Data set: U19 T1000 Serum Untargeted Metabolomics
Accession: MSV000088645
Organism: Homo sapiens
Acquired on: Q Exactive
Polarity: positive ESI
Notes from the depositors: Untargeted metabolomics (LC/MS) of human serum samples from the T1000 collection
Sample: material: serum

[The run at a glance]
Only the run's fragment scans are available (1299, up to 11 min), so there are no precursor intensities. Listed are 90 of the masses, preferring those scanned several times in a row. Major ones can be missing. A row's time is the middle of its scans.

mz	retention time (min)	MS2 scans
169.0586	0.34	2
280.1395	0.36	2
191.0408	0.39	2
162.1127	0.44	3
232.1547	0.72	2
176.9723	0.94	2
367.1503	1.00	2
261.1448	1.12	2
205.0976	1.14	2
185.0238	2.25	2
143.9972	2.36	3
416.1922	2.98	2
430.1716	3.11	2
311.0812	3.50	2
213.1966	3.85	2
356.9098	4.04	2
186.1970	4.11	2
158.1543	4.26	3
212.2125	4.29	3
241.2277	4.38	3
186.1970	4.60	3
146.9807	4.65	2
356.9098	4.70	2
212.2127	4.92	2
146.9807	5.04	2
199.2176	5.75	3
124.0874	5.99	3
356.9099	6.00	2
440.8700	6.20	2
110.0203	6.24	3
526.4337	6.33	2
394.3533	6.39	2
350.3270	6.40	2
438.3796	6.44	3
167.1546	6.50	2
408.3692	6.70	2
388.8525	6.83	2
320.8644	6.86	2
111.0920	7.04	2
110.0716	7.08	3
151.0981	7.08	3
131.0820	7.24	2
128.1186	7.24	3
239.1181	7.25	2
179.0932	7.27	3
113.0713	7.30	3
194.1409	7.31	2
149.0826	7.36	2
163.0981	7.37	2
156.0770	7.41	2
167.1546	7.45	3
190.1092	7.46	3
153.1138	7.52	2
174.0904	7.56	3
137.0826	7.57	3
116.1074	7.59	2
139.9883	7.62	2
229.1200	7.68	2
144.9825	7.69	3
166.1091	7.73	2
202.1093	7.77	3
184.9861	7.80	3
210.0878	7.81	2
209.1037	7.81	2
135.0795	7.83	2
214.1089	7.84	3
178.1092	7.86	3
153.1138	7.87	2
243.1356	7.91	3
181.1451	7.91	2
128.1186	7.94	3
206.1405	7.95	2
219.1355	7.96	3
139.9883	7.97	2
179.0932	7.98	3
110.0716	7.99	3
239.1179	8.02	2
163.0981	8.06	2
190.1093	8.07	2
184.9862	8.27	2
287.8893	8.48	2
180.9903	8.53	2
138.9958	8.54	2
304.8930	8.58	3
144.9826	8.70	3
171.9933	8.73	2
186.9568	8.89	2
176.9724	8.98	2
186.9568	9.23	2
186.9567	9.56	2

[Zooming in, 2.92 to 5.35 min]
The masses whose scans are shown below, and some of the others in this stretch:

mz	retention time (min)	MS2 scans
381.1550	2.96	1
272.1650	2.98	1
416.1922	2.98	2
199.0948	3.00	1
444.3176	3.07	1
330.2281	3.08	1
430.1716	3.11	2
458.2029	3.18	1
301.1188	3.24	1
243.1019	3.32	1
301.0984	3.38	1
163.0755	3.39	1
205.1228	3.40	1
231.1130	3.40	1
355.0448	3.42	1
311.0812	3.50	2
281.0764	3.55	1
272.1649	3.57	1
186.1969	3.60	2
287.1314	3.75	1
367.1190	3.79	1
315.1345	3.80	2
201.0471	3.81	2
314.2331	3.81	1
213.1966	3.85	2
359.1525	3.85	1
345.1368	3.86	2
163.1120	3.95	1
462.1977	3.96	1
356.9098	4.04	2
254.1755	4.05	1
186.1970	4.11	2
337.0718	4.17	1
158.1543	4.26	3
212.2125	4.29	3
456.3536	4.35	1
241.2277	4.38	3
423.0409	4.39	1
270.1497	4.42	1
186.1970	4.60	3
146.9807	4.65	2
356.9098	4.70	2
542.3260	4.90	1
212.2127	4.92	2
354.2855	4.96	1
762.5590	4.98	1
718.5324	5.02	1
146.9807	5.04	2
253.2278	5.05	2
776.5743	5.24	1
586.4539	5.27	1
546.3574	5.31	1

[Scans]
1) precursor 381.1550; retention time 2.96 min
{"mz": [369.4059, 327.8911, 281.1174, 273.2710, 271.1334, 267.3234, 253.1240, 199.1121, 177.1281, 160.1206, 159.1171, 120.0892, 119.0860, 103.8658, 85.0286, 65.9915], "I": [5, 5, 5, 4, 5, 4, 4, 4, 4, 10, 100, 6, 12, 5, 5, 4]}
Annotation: Ion formula C19H25O8+; adduct and structure open. Confidence 0.99.
Annotated peaks:
- m/z 281.1174 C18H17O3+
- m/z 271.1334 C17H19O3+ (C2H6O5 lost)
- m/z 199.1121 C14H15O+ (C5H10O7 lost)
- m/z 177.1281 C12H17O+
- m/z 159.1171 C12H15+
- m/z 119.0860 C9H11+
- m/z 85.0286 C4H5O2+

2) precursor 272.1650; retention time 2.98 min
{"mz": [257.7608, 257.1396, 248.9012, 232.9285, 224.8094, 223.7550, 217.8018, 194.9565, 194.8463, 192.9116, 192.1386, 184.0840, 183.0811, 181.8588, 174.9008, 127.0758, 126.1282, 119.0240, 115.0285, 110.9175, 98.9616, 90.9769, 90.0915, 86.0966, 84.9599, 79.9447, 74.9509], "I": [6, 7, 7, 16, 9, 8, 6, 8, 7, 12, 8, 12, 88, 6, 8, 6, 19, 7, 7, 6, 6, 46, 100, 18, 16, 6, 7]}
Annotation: Ion C17H22NO2+, likely [M+H]+ of C17H21NO2; structure open. Confidence 0.84.
Annotated peaks:
- m/z 192.1386 C12H18NO+ (C5H4O lost)
- m/z 183.0811 C13H11O+ (C4H11NO lost)
- m/z 127.0758 C7H11O2+ (C10H11N lost)
- m/z 126.1282 C8H16N+ (C9H6O2 lost)
- m/z 90.0915 C4H12NO+ (C13H10O lost)
- m/z 86.0966 C5H12N+ (C12H10O2 lost)
Structure candidates for C17H21NO2 [M+H]+, most likely first:
- CN(C)CCOC(c1ccccc1)c1ccccc1O (in silico): 0.08
- CN(C)CCOC(c1ccccc1)c1cccc(O)c1 (in silico): 0.05
- none of these: 0.87

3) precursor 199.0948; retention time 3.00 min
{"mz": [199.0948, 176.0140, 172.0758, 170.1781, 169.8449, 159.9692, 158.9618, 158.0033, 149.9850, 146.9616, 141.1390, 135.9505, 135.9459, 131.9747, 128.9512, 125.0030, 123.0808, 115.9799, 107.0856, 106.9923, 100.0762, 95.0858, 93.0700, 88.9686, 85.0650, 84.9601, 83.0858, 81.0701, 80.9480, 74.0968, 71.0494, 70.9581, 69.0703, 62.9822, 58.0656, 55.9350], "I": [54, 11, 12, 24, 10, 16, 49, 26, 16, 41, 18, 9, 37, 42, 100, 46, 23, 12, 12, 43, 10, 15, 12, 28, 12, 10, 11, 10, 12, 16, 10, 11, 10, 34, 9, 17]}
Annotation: Tentative composition C8H16NaO4+. This ion alone may not settle the call. Much of the strong signal is not assigned to this ion.

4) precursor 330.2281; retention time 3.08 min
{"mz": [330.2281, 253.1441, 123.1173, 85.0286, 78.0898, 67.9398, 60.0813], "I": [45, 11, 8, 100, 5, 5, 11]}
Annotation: [M+H]+ of CAR 10:1;O, C17H31NO5 (rule-based lipid annotation).
Annotated peaks:
- m/z 330.2281 C17H32NO5+ precursor
- m/z 253.1441 C14H21O4+
- m/z 123.1173 C9H15+
- m/z 85.0286 C4H5O2+
- m/z 60.0813 C3H10N+

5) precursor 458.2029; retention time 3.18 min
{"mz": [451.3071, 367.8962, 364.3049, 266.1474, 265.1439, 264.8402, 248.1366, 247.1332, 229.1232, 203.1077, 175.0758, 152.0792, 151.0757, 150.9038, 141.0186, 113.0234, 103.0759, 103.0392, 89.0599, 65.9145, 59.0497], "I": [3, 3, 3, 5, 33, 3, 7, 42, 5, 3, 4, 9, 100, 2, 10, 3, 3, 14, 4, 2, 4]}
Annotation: Ion C21H32NO10+, likely [M+NH4]+ of C21H28O10; structure open. Confidence 0.98. Class: Organooxygen compounds.
Annotated peaks:
- m/z 265.1439 C15H21O4+ (C6H11NO6 lost)
- m/z 247.1332 C15H19O3+
- m/z 229.1232 C15H17O2+
- m/z 175.0758 C11H11O2+
- m/z 151.0757 C9H11O2+
- m/z 141.0186 C6H5O4+
- m/z 103.0392 C4H7O3+
- m/z 59.0497 C3H7O+
Structure candidates for C21H28O10 [M+NH4]+, most likely first:
- gamma-CEHC glucuronide, Cc1c(OC2OC(C(=O)O)C(O)C(O)C2O)cc2c(c1C)OC(C)(CCC(=O)O)CC2: 0.45
- none of these: 0.55

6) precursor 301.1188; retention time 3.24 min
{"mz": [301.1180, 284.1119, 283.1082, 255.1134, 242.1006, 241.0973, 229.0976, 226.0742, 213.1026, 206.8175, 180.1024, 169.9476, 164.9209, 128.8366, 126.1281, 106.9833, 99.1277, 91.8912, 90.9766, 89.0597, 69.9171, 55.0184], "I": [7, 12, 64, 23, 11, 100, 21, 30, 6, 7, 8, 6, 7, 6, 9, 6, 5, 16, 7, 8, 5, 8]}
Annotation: Ion formula C16H17N2O4+; adduct and structure open. Confidence 1.00.
Annotated peaks:
- m/z 301.1180 C16H17N2O4+ precursor
- m/z 283.1082 C16H15N2O3+ (H2O lost)
- m/z 255.1134 C15H15N2O2+ (CH2O2 lost)
- m/z 241.0973 C14H13N2O2+ (C2H4O2 lost)
- m/z 229.0976 C13H13N2O2+ (C3H4O2 lost)
- m/z 226.0742 C13H10N2O2+•
- m/z 213.1026 C13H13N2O+ (C3H4O3 lost)
- m/z 180.1024 C10H14NO2+ (C6H3NO2 lost)
- m/z 55.0184 C3H3O+

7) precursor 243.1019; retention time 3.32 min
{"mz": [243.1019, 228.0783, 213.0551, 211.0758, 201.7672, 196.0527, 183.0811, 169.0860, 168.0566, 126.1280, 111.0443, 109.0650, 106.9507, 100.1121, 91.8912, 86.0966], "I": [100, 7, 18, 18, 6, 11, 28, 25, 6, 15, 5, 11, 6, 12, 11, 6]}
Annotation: Mass differences fit CH4O to 211.0758, C2H4O2 to 183.0811. Small ions: 126.1280 C8H16N+, 111.0443 C6H7O2+, 109.0650 C7H9O+, 100.1121 C6H14N+, 86.0966 C5H12N+. Often a marker: 86.0966 (leucine or isoleucine immonium); isomers are possible.

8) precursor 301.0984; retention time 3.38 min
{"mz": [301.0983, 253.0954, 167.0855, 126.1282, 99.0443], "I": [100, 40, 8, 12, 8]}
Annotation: Tentative composition C14H18N2NaO2S+. Confidence 0.62.
Annotated peaks:
- m/z 301.0983 C14H18N2NaO2S+ precursor
- m/z 253.0954 C13H14N2NaO2+ (CH4S lost)
- m/z 126.1282 C8H16N+ (C6H2NNaO2S lost)
- m/z 99.0443 C5H7O2+

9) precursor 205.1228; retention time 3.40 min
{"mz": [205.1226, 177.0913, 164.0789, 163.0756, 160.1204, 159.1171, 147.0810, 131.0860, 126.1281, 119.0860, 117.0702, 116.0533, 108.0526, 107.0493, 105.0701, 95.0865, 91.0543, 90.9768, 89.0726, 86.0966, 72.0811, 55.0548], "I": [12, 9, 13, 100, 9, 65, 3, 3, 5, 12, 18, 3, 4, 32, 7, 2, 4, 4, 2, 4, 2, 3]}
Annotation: Ion formula C13H17O2+; adduct and structure open. Confidence 1.00. Class: Phenylpropanoic acids.
Annotated peaks:
- m/z 205.1226 C13H17O2+ precursor
- m/z 177.0913 C11H13O2+ (C2H4 lost)
- m/z 163.0756 C10H11O2+ (C3H6 lost)
- m/z 159.1171 C12H15+ (CH2O2 lost)
- m/z 119.0860 C9H11+ (C4H6O2 lost)
- m/z 117.0702 C9H9+ (C4H8O2 lost)
- m/z 107.0493 C7H7O+ (C6H10O lost)
- m/z 105.0701 C8H9+ (C5H8O2 lost)
- m/z 91.0543 C7H7+ (C6H10O2 lost)

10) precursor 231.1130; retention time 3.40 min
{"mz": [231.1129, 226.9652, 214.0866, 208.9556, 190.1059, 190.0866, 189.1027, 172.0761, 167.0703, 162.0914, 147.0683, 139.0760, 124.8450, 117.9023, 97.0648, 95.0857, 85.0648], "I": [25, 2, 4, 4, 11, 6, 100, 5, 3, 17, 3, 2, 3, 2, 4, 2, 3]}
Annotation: Ion C13H15N2O2+, likely [M+H]+ of C13H14N2O2; structure open. Confidence 0.71.
Annotated peaks:
- m/z 231.1129 C13H15N2O2+ precursor
- m/z 190.0866 C11H12NO2+ (C2H3N lost)
- m/z 189.1027 C11H13N2O+ (C2H2O lost)
- m/z 172.0761 C11H10NO+ (C2H5NO lost)
- m/z 162.0914 C10H12NO+ (C3H3NO lost)
Structure candidates for C13H14N2O2 [M+H]+, most likely first:
- COc1ccc2[nH]c3c(c2c1)CCN3C(C)=O: 0.09
- 1-(7-methoxy-2-methyl-1,3-benzodiazepin-3-yl)ethanone, COc1ccc2c(c1)C=CN(C(C)=O)C(C)=N2: 0.04
- none of these: 0.87

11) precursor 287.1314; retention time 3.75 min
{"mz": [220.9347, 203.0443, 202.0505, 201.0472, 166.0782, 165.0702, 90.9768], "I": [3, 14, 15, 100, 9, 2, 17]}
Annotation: C17H19ClN2, seen as [M+H]+; assigned to 1-[(4-Chlorophenyl)phenylmethyl]piperazine, Clc1ccc(C(c2ccccc2)N2CCNCC2)cc1. Confidence 0.97. Class: Benzene and substituted derivatives.
Annotated peaks:
- m/z 201.0472 C13H10Cl+ (piece *C(c1ccccc1)c1ccc(Cl)cc1)
Structure candidates for C17H19ClN2 [M+H]+, most likely first:
- 1-[(4-Chlorophenyl)phenylmethyl]piperazine, Clc1ccc(C(c2ccccc2)N2CCNCC2)cc1: 0.97
- none of these: 0.03

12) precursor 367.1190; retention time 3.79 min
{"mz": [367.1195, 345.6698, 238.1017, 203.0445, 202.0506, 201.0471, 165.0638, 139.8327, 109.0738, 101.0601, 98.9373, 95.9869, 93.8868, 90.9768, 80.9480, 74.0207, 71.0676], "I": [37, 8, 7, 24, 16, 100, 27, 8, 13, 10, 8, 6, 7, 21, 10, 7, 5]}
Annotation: [M+Na]+ of C19H21ClN2O2, probably De(carboxymethoxy) cetirizine acetic acid, O=C(O)CN1CCN(C(c2ccccc2)c2ccc(Cl)cc2)CC1. Confidence 0.73. Class: Benzene and substituted derivatives. This ion alone may not settle the call.
Annotated peaks:
- m/z 367.1195 C19H21ClN2NaO2+ precursor
- m/z 201.0471 C13H10Cl+ (piece *C(c1ccccc1)c1ccc(Cl)cc1)
- m/z 165.0638 C6H10N2NaO2+
- m/z 109.0738 C4H10N2Na+
- m/z 101.0601 C5H9O2+

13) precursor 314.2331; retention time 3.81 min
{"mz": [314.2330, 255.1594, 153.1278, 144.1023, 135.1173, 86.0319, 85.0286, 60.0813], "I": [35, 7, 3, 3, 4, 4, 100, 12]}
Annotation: CAR 10:1, C17H32NO4, [M]+ (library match). Class: acylcarnitine.
Annotated peaks:
- m/z 314.2330 C17H32NO4+ precursor
- m/z 255.1594 C14H23O4+ (C3H9N lost)
- m/z 153.1278 C10H17O+ (C7H15NO3 lost)
- m/z 135.1173 C10H15+ (C7H17NO4 lost)
- m/z 85.0286 C4H5O2+
- m/z 60.0813 C3H10N+

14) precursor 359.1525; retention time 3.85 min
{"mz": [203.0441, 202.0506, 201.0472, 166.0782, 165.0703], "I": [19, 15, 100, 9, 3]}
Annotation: C20H24ClN2O2+ fits the precursor's mass; [M+H]+ of C20H23ClN2O2. Structure not assigned.
Annotated peaks:
- m/z 201.0472 C13H10Cl+ (C7H14N2O2 lost)

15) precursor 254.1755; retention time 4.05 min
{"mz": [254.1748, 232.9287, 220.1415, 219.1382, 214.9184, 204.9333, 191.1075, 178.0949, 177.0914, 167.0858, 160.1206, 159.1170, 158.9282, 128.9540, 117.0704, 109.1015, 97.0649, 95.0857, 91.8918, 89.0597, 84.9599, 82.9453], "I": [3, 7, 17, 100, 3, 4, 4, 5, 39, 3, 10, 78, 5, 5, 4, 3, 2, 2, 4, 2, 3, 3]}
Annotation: Ion C14H24NO3+, likely [M+NH4]+ of C14H20O3; structure open. Confidence 0.98. Class: Prenol lipids.
Annotated peaks:
- m/z 254.1748 C14H24NO3+ precursor
- m/z 219.1382 C14H19O2+ (H2O + NH3 lost)
- m/z 177.0914 C11H13O2+
- m/z 159.1170 C12H15+

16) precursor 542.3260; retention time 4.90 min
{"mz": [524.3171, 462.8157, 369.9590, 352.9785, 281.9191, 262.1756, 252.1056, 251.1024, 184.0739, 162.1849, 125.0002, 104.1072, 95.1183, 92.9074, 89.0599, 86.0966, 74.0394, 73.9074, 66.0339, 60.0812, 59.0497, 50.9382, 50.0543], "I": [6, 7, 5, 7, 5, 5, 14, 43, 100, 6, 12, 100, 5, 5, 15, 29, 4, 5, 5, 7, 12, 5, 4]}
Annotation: [M+H]+ of LPC 20:5, C28H48NO7P (rule-based lipid annotation).
Annotated peaks:
- m/z 184.0739 C5H15NO4P+
- m/z 125.0002 C2H6O4P+
- m/z 104.1072 C5H14NO+
- m/z 86.0966 C5H12N+
- m/z 66.0339 C4H4N+
- m/z 60.0812 C3H10N+
- m/z 59.0497 C3H7O+

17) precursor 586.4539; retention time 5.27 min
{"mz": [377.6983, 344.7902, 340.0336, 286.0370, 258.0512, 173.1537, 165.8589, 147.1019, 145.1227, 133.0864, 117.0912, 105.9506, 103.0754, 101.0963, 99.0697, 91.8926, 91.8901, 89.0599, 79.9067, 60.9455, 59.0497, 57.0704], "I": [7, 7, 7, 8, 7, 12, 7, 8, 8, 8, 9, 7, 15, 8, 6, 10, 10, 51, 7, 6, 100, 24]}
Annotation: Tentative composition C29H64NO10+. Confidence 0.51.
Annotated peaks:
- m/z 173.1537 C10H21O2+
- m/z 147.1019 C7H15O3+
- m/z 145.1227 C8H17O2+
- m/z 133.0864 C6H13O3+
- m/z 117.0912 C6H13O2+
- m/z 103.0754 C5H11O2+
- m/z 101.0963 C6H13O+
- m/z 89.0599 C4H9O2+
- m/z 59.0497 C3H7O+
- m/z 57.0704 C4H9+

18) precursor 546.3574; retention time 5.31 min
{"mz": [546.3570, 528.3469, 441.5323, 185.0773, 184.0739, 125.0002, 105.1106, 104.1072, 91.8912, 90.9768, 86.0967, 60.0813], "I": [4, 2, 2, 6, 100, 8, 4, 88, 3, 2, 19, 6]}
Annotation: lysophosphatidylcholine; LPC 20:3; C28H52NO7P; [M+H]+.
Annotated peaks:
- m/z 546.3570 C28H53NO7P+ precursor
- m/z 184.0739 C5H15NO4P+
- m/z 125.0002 C2H6O4P+
- m/z 104.1072 C5H14NO+
- m/z 86.0967 C5H12N+
- m/z 60.0813 C3H10N+

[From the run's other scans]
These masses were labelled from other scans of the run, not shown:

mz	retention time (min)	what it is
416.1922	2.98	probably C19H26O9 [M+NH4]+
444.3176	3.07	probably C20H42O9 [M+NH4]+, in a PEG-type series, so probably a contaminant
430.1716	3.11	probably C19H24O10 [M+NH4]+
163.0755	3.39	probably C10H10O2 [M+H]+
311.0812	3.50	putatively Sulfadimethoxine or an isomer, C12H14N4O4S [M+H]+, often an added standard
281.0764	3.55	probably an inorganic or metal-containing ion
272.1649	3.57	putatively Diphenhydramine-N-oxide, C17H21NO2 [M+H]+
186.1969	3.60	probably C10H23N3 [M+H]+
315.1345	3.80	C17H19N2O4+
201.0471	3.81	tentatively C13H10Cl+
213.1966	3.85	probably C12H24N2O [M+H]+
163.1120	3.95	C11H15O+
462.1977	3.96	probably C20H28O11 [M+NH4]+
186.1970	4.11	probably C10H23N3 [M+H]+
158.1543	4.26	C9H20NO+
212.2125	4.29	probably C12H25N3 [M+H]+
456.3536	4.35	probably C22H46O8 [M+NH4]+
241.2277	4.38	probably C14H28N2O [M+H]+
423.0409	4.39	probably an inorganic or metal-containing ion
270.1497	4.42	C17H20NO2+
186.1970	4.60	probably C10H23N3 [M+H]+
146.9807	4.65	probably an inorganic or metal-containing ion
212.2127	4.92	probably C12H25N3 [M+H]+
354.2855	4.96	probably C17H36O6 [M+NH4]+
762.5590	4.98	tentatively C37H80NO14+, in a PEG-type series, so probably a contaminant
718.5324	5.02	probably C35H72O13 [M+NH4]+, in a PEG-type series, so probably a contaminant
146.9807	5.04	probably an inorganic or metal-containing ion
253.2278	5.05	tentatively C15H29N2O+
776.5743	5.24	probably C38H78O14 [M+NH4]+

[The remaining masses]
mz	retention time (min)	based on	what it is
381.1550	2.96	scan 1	C19H25O8+
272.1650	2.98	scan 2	probably C17H21NO2 [M+H]+
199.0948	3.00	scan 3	tentatively C8H16NaO4+ (the spectrum may be mixed)
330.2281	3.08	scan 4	CAR 10:1;O, C17H31NO5 [M+H]+
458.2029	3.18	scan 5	probably C21H28O10 [M+NH4]+
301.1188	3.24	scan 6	C16H17N2O4+
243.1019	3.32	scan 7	unassigned
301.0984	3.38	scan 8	tentatively C14H18N2NaO2S+
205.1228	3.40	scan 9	C13H17O2+
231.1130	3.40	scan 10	probably C13H14N2O2 [M+H]+
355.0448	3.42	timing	probably [M+2Na-H]+ of the molecule that gives 311.0812 (putatively Sulfadimethoxine or an isomer), often an added standard
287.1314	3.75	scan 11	1-[(4-Chlorophenyl)phenylmethyl]piperazine, C17H19ClN2 [M+H]+
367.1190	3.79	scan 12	likely De(carboxymethoxy) cetirizine acetic acid, C19H21ClN2O2 [M+Na]+
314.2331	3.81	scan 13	putatively CAR 10:1, C17H32NO4 [M]+
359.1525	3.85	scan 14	probably C20H23ClN2O2 [M+H]+
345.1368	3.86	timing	probably [M+H]+ of the molecule that gives 367.1190 (likely De(carboxymethoxy) cetirizine acetic acid)
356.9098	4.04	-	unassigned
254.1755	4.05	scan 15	probably C14H20O3 [M+NH4]+
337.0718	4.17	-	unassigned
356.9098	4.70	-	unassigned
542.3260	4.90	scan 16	LPC 20:5, C28H48NO7P [M+H]+
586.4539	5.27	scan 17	tentatively C29H64NO10+, in a PEG-type series, so probably a contaminant
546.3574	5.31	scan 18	LPC 20:3, C28H52NO7P [M+H]+

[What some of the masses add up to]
- At 3.50 min, 2 masses probably come from one molecule, putatively Sulfadimethoxine or an isomer (C12H14N4O4S), often an added standard: 311.0812 [M+H]+ and 355.0448 [M+2Na-H]+.
- At 3.79 min, 2 masses probably come from one molecule, likely De(carboxymethoxy) cetirizine acetic acid (C19H21ClN2O2): 367.1190 [M+Na]+ and 345.1368 [M+H]+.